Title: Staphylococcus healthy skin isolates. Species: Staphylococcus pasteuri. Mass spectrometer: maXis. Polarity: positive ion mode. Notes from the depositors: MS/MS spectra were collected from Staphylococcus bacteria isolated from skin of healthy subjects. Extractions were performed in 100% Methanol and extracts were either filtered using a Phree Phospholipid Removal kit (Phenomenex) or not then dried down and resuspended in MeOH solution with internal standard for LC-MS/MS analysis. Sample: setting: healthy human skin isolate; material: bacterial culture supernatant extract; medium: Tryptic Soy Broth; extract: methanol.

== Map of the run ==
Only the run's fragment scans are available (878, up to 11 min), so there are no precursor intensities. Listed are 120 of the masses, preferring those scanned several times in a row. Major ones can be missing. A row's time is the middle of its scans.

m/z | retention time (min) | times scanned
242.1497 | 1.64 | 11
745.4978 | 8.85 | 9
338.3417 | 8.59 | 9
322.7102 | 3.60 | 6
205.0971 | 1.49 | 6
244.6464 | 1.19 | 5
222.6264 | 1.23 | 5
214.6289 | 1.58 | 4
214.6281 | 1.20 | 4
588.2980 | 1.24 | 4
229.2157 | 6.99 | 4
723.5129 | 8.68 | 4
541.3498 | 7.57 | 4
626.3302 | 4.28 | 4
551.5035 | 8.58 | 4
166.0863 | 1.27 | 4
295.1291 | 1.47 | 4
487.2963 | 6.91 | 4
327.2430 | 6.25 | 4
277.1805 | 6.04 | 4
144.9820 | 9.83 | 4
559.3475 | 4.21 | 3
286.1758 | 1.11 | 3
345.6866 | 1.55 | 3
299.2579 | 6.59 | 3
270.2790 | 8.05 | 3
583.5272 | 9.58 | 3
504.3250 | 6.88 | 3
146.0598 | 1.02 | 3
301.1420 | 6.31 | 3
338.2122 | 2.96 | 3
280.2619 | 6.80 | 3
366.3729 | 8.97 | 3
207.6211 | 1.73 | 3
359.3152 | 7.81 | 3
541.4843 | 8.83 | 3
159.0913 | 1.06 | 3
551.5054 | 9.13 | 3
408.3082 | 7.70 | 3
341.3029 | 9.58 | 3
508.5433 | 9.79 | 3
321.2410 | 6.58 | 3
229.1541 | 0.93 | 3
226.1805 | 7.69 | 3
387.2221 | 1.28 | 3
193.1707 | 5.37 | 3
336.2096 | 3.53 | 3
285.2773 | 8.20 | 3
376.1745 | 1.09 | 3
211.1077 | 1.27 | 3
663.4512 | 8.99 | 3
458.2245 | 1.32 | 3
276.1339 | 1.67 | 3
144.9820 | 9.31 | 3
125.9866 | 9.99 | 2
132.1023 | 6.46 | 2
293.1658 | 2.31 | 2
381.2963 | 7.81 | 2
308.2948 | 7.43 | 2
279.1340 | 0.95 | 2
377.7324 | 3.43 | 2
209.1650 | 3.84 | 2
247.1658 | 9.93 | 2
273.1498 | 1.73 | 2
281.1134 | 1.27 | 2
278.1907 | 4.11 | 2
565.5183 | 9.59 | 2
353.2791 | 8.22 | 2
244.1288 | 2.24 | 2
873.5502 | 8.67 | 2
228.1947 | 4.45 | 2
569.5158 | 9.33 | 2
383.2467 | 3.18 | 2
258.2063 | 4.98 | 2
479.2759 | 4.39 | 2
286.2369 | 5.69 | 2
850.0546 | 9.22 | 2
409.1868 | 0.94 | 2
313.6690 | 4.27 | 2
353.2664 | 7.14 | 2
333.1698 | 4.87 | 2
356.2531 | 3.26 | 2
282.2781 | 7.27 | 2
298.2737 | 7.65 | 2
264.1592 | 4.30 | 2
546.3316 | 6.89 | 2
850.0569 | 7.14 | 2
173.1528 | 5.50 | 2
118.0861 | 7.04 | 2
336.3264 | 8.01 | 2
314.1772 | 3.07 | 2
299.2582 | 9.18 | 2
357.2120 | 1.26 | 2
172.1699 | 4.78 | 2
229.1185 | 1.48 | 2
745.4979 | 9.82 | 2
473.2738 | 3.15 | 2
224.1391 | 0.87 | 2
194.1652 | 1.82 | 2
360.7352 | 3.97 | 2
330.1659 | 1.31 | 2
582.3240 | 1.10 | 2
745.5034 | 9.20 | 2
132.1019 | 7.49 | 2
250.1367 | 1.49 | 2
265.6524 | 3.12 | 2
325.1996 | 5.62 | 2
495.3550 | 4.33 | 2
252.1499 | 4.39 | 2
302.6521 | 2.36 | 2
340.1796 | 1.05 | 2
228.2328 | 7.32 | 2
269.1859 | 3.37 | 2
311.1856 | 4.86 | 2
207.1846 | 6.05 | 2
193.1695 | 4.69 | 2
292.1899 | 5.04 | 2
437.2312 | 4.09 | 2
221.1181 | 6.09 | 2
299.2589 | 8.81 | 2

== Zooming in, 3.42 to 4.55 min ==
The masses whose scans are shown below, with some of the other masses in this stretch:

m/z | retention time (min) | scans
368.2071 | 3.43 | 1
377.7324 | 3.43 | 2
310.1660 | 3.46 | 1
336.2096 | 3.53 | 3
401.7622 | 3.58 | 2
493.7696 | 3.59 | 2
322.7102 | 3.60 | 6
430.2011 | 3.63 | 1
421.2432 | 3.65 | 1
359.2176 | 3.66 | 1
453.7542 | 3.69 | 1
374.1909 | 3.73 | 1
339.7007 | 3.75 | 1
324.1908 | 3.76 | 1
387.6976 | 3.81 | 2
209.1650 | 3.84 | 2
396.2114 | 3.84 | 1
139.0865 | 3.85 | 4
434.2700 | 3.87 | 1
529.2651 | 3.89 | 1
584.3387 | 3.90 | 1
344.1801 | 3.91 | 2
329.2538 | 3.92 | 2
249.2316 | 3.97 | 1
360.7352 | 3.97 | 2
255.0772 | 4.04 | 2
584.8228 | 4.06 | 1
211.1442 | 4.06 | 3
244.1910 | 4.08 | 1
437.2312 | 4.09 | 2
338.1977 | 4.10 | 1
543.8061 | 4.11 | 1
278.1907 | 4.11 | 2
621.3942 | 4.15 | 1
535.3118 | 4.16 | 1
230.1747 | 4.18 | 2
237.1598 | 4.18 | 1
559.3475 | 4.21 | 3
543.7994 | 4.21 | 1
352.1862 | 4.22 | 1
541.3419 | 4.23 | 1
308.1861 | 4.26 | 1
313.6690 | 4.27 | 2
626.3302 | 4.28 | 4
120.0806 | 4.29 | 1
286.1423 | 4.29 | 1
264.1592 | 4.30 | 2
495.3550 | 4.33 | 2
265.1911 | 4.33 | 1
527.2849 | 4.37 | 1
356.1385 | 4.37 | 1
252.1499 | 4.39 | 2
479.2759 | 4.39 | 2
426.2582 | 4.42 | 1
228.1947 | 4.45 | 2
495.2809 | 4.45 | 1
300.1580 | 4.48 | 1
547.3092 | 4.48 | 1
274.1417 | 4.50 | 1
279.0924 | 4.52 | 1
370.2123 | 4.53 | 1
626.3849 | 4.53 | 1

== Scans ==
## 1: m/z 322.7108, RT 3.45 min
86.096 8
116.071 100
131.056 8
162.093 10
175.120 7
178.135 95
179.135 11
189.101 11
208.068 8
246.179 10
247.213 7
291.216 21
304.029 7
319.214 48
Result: By mass alone: 116.071 C5H10NO2+, 86.096 C5H12N+. Formula: undetermined. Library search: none.

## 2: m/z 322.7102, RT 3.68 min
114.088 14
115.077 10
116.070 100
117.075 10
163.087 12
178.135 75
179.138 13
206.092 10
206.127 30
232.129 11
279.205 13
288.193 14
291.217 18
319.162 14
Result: By mass alone: 116.070 C5H10NO2+. Formula: undetermined. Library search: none.

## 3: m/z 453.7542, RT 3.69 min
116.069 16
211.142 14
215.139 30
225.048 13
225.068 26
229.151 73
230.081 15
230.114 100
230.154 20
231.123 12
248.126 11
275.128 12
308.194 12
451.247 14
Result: By mass alone: 116.069 C5H10NO2+. Formula: undetermined. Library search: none.

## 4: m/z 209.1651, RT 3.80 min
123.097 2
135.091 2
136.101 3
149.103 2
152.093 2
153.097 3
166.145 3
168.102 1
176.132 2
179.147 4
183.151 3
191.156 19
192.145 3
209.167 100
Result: Likely formula C12H20N2O ([M+H]+, ion C12H21N2O+). This scan alone may not settle the call. Estimated probability 0.87.
Ranked candidates for C12H20N2O [M+H]+: [4-[butyl(methyl)amino]-6-methyl-3-pyridinyl]methanol, CCCCN(C)c1cc(C)ncc1CO: 0.09 | Cc1cc(N(C)CC(C)C)c(CO)cn1: 0.09 | not listed: 0.82
Assigned peaks: 209.167: precursor | 191.156: C12H19N2+ | 135.091: C8H11N2+

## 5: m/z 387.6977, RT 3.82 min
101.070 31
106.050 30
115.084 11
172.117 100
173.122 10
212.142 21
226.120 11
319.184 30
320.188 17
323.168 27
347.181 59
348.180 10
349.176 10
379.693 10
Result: By mass alone: 101.070 C4H9N2O+. Formula: undetermined. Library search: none.

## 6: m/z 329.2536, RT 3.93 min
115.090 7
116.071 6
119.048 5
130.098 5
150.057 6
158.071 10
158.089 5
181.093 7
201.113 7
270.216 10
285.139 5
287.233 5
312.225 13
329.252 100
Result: Likely formula C16H32N4O3 ([M+H]+, ion C16H33N4O3+). This scan alone may not settle the call. Estimated probability 0.78.
Ranked candidates for C16H32N4O3 [M+H]+: C10:0 N-Acyl Arginine, CCCCCCCCCC(=O)NC(CCCNC(=N)N)C(=O)O (in silico): 0.10 | not listed: 0.90
Assigned peaks: 329.252: precursor | 312.225: C16H30N3O3+ | 287.233: C15H31N2O3+ | 270.216: C14H28N3O2+ | 158.071: C9H8N3+ | 130.098: C5H12N3O+ | 119.048: C8H7O+ | 116.071: C5H10NO2+

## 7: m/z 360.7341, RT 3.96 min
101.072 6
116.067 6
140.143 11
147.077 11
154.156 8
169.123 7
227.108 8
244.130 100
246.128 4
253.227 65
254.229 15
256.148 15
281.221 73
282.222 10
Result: By mass alone: 140.143 C9H18N+, 101.072 C4H9N2O+. Formula: undetermined. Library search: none.

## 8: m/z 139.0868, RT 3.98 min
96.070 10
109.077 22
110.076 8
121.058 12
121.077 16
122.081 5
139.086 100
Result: Likely formula C7H10N2O ([M+H]+, ion C7H11N2O+). Estimated probability 0.73.
Ranked candidates for C7H10N2O [M+H]+: (3-amino-2-methyl-4-pyridinyl)methanol, Cc1nccc(CO)c1N: 0.11 | 4,4a,5,8-tetrahydro-2H-pyrido[2,3-d][1,3]oxazine, C1=CNC2=NCOCC2C1: 0.04 | (2,5-dimethylpyrimidin-4-yl)methanol, Cc1ncc(C)c(CO)n1: 0.03 | not listed: 0.82
Assigned peaks: 139.086: precursor | 121.077: C7H9N2+ | 109.077: C6H9N2+

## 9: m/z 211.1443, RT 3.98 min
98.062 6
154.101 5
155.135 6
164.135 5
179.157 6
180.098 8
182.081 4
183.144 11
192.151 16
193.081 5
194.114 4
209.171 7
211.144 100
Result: Composition C11H19N2O2+; not identified further. This scan alone may not settle the call.

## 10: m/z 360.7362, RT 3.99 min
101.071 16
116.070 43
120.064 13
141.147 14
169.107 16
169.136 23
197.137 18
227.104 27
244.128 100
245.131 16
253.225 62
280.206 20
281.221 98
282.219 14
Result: By mass alone: 120.064 C4H10NO3+, 116.070 C5H10NO2+, 101.071 C4H9N2O+. Formula: undetermined. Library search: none.

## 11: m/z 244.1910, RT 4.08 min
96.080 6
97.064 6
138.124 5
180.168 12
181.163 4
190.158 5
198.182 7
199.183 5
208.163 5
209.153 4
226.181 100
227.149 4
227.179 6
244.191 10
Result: Likely formula C13H25NO3 ([M+H]+, ion C13H26NO3+). Estimated probability 0.95.
Assigned peaks: 244.191: precursor | 226.181: C13H24NO2+ | 209.153: C13H21O2+ | 190.158: C13H20N+ | 97.064: C6H9O+ | 96.080: C6H10N+

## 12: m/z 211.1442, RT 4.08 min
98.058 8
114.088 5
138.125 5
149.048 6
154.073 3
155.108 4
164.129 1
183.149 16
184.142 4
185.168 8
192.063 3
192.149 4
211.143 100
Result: [M+H]+ of C11H18N2O2; a weak lead is Cyclo(proline-leucine), CC(C)CC1NC(=O)C2CCCN2C1=O or something close to it.

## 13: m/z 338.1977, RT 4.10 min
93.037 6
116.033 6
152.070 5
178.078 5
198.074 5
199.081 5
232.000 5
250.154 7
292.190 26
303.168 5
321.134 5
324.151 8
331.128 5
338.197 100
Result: Ion formula probably C18H28NO5+. This scan alone may not settle the call.

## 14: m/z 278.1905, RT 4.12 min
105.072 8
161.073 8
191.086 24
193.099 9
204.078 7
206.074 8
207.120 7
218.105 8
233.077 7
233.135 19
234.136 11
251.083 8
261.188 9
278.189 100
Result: Composition C20H24N+; not identified further.

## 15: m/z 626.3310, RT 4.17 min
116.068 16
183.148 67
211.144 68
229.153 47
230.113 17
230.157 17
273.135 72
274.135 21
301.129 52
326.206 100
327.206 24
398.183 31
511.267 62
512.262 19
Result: Likely formula C31H43N7O7 ([M+H]+, ion C31H44N7O7+). Estimated probability 0.71.
Assigned peaks: 398.183: C20H24N5O4+ | 229.153: C11H21N2O3+ | 211.144: C11H19N2O2+

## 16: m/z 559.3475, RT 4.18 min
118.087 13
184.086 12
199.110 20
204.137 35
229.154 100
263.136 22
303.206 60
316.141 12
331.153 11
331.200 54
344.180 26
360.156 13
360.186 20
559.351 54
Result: By mass alone: 118.087 C5H12NO2+. Formula: undetermined. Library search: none.

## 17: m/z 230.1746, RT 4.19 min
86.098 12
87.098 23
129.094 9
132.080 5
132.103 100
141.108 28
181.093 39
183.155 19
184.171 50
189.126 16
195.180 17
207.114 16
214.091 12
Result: Likely formula C12H23NO3 ([M+H]+, ion C12H24NO3+).

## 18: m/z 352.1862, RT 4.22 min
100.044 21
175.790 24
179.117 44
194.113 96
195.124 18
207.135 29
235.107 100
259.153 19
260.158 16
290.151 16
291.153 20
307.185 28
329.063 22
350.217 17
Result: Composition C20H27NNaO3+; not identified further. This ion alone may not settle the call. Estimated probability 0.93.
Assigned peaks: 235.107: C15H16NaO+ | 194.113: C9H17NNaO2+

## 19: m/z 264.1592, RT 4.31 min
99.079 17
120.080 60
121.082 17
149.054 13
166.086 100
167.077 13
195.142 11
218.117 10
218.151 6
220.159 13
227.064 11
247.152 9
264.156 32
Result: Tentatively Phe-C6:0, CCCCCC(=O)NC(Cc1ccccc1)C(=O)O (C15H21NO3, [M+H]+). Estimated probability 0.63.
Ranked candidates for C15H21NO3 [M+H]+: Phe-C6:0, CCCCCC(=O)NC(Cc1ccccc1)C(=O)O: 0.63 | 2-(4-methylpentanoylamino)-3-phenylpropanoic acid, CC(C)CCC(=O)NC(Cc1ccccc1)C(=O)O: 0.07 | not listed: 0.30
Assigned peaks: 264.156: precursor | 218.151: C14H20NO+ | 218.117: C13H16NO2+ | 166.086: C9H12NO2+ | 120.080: C8H10N+ | 99.079: C6H11O+

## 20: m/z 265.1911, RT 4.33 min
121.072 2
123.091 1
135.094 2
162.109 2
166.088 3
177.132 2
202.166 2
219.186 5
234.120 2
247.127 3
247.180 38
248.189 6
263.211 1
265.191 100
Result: Composition C15H25N2O2+; not identified further. Estimated probability 1.00.
Assigned peaks: 265.191: precursor | 247.180: C15H23N2O+ | 219.186: C14H23N2+ | 166.088: C9H12NO2+

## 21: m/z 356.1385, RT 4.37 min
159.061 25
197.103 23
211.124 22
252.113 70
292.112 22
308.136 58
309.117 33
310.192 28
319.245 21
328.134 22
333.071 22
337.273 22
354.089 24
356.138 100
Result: Precursor loses CH4S to 308.136. Formula: undetermined. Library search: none.

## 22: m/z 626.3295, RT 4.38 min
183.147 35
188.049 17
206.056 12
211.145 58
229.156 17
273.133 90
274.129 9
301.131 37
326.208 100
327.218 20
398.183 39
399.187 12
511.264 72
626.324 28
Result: Likely formula C31H43N7O7 ([M+H]+, ion C31H44N7O7+). Estimated probability 0.71.
Assigned peaks: 626.324: precursor | 398.183: C20H24N5O4+ | 211.145: C11H19N2O2+ | 206.056: C9H8N3O3+

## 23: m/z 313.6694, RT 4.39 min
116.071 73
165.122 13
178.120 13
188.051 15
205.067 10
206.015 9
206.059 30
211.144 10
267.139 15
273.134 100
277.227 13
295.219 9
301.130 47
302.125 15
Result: Formula: undetermined. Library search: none.

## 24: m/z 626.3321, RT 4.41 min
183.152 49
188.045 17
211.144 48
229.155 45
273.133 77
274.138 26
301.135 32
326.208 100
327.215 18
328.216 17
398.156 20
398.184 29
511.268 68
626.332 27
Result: Likely formula C31H43N7O7 ([M+H]+, ion C31H44N7O7+). Estimated probability 0.70.
Assigned peaks: 626.332: precursor | 398.184: C20H24N5O4+ | 301.135: C20H17N2O+ | 229.155: C11H21N2O3+ | 211.144: C11H19N2O2+ | 188.045: C9H6N3O2+

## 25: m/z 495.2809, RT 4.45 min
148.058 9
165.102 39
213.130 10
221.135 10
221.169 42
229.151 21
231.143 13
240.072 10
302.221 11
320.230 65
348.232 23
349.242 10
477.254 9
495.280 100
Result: Formula: undetermined. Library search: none.

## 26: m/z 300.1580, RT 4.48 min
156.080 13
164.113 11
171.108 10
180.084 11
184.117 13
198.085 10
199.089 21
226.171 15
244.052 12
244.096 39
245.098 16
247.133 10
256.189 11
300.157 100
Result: Precursor loses C4H8 to 244.096. Formula: undetermined. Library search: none.

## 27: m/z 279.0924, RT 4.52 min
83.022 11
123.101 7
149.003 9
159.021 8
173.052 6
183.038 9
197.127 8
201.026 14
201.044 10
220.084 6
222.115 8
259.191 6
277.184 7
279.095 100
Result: Precursor loses C6H6 to 201.044. By mass alone: 83.022 C3H3N2O+. Formula: undetermined. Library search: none.

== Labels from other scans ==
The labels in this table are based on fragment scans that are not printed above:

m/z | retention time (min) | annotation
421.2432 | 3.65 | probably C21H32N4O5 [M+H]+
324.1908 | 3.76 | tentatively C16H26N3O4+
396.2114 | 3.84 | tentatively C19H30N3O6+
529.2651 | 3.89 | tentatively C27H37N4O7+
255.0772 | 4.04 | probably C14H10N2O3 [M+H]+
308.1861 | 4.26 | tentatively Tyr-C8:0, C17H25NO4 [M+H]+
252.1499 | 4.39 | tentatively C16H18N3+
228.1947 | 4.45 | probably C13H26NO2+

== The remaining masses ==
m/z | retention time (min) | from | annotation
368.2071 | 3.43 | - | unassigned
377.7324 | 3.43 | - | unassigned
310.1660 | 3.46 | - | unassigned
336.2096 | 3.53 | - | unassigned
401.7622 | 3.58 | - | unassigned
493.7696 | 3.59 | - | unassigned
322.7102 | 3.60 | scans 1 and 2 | unassigned
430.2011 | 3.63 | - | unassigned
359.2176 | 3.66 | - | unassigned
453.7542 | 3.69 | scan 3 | unassigned
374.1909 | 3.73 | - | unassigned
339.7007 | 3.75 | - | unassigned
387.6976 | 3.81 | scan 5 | unassigned
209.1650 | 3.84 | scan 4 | probably C12H20N2O [M+H]+
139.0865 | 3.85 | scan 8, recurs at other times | probably C7H10N2O [M+H]+ (perhaps background, or a peak's tail)
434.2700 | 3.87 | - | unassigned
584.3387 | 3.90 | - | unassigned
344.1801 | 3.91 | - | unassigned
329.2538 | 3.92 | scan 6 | probably C16H32N4O3 [M+H]+
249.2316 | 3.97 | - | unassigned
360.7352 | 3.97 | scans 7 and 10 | unassigned
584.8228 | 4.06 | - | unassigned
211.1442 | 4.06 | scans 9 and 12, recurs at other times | tentatively Cyclo(proline-leucine) or an isomer, C11H18N2O2 [M+H]+ (perhaps background, or a peak's tail)
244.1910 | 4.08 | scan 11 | probably C13H25NO3 [M+H]+
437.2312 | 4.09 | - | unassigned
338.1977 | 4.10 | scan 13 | tentatively C18H28NO5+
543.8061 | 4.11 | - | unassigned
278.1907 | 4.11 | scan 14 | probably C20H24N+
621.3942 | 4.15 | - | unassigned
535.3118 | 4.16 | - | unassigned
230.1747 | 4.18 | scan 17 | probably C12H23NO3 [M+H]+
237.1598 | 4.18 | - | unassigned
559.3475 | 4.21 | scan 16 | unassigned
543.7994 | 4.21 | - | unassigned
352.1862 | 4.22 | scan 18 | probably C20H27NNaO3+
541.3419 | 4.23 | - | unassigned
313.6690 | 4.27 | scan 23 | unassigned
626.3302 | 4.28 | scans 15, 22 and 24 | probably C31H43N7O7 [M+H]+
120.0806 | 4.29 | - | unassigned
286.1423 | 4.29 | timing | probably [M+Na]+ of the molecule that gives 264.1592 (tentatively Phe-C6:0)
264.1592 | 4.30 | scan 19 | tentatively Phe-C6:0, C15H21NO3 [M+H]+
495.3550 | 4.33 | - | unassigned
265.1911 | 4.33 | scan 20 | C15H25N2O2+
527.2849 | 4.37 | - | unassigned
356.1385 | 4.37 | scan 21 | unassigned
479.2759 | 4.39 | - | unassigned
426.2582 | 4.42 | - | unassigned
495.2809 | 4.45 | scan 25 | unassigned
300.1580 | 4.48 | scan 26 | unassigned
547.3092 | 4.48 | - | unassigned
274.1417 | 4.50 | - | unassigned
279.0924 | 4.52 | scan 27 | unassigned
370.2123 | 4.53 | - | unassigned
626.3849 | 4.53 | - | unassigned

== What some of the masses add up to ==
- At 4.30 min, 2 masses probably come from one molecule, tentatively Phe-C6:0 (C15H21NO3): 264.1592 [M+H]+ and 286.1423 [M+Na]+.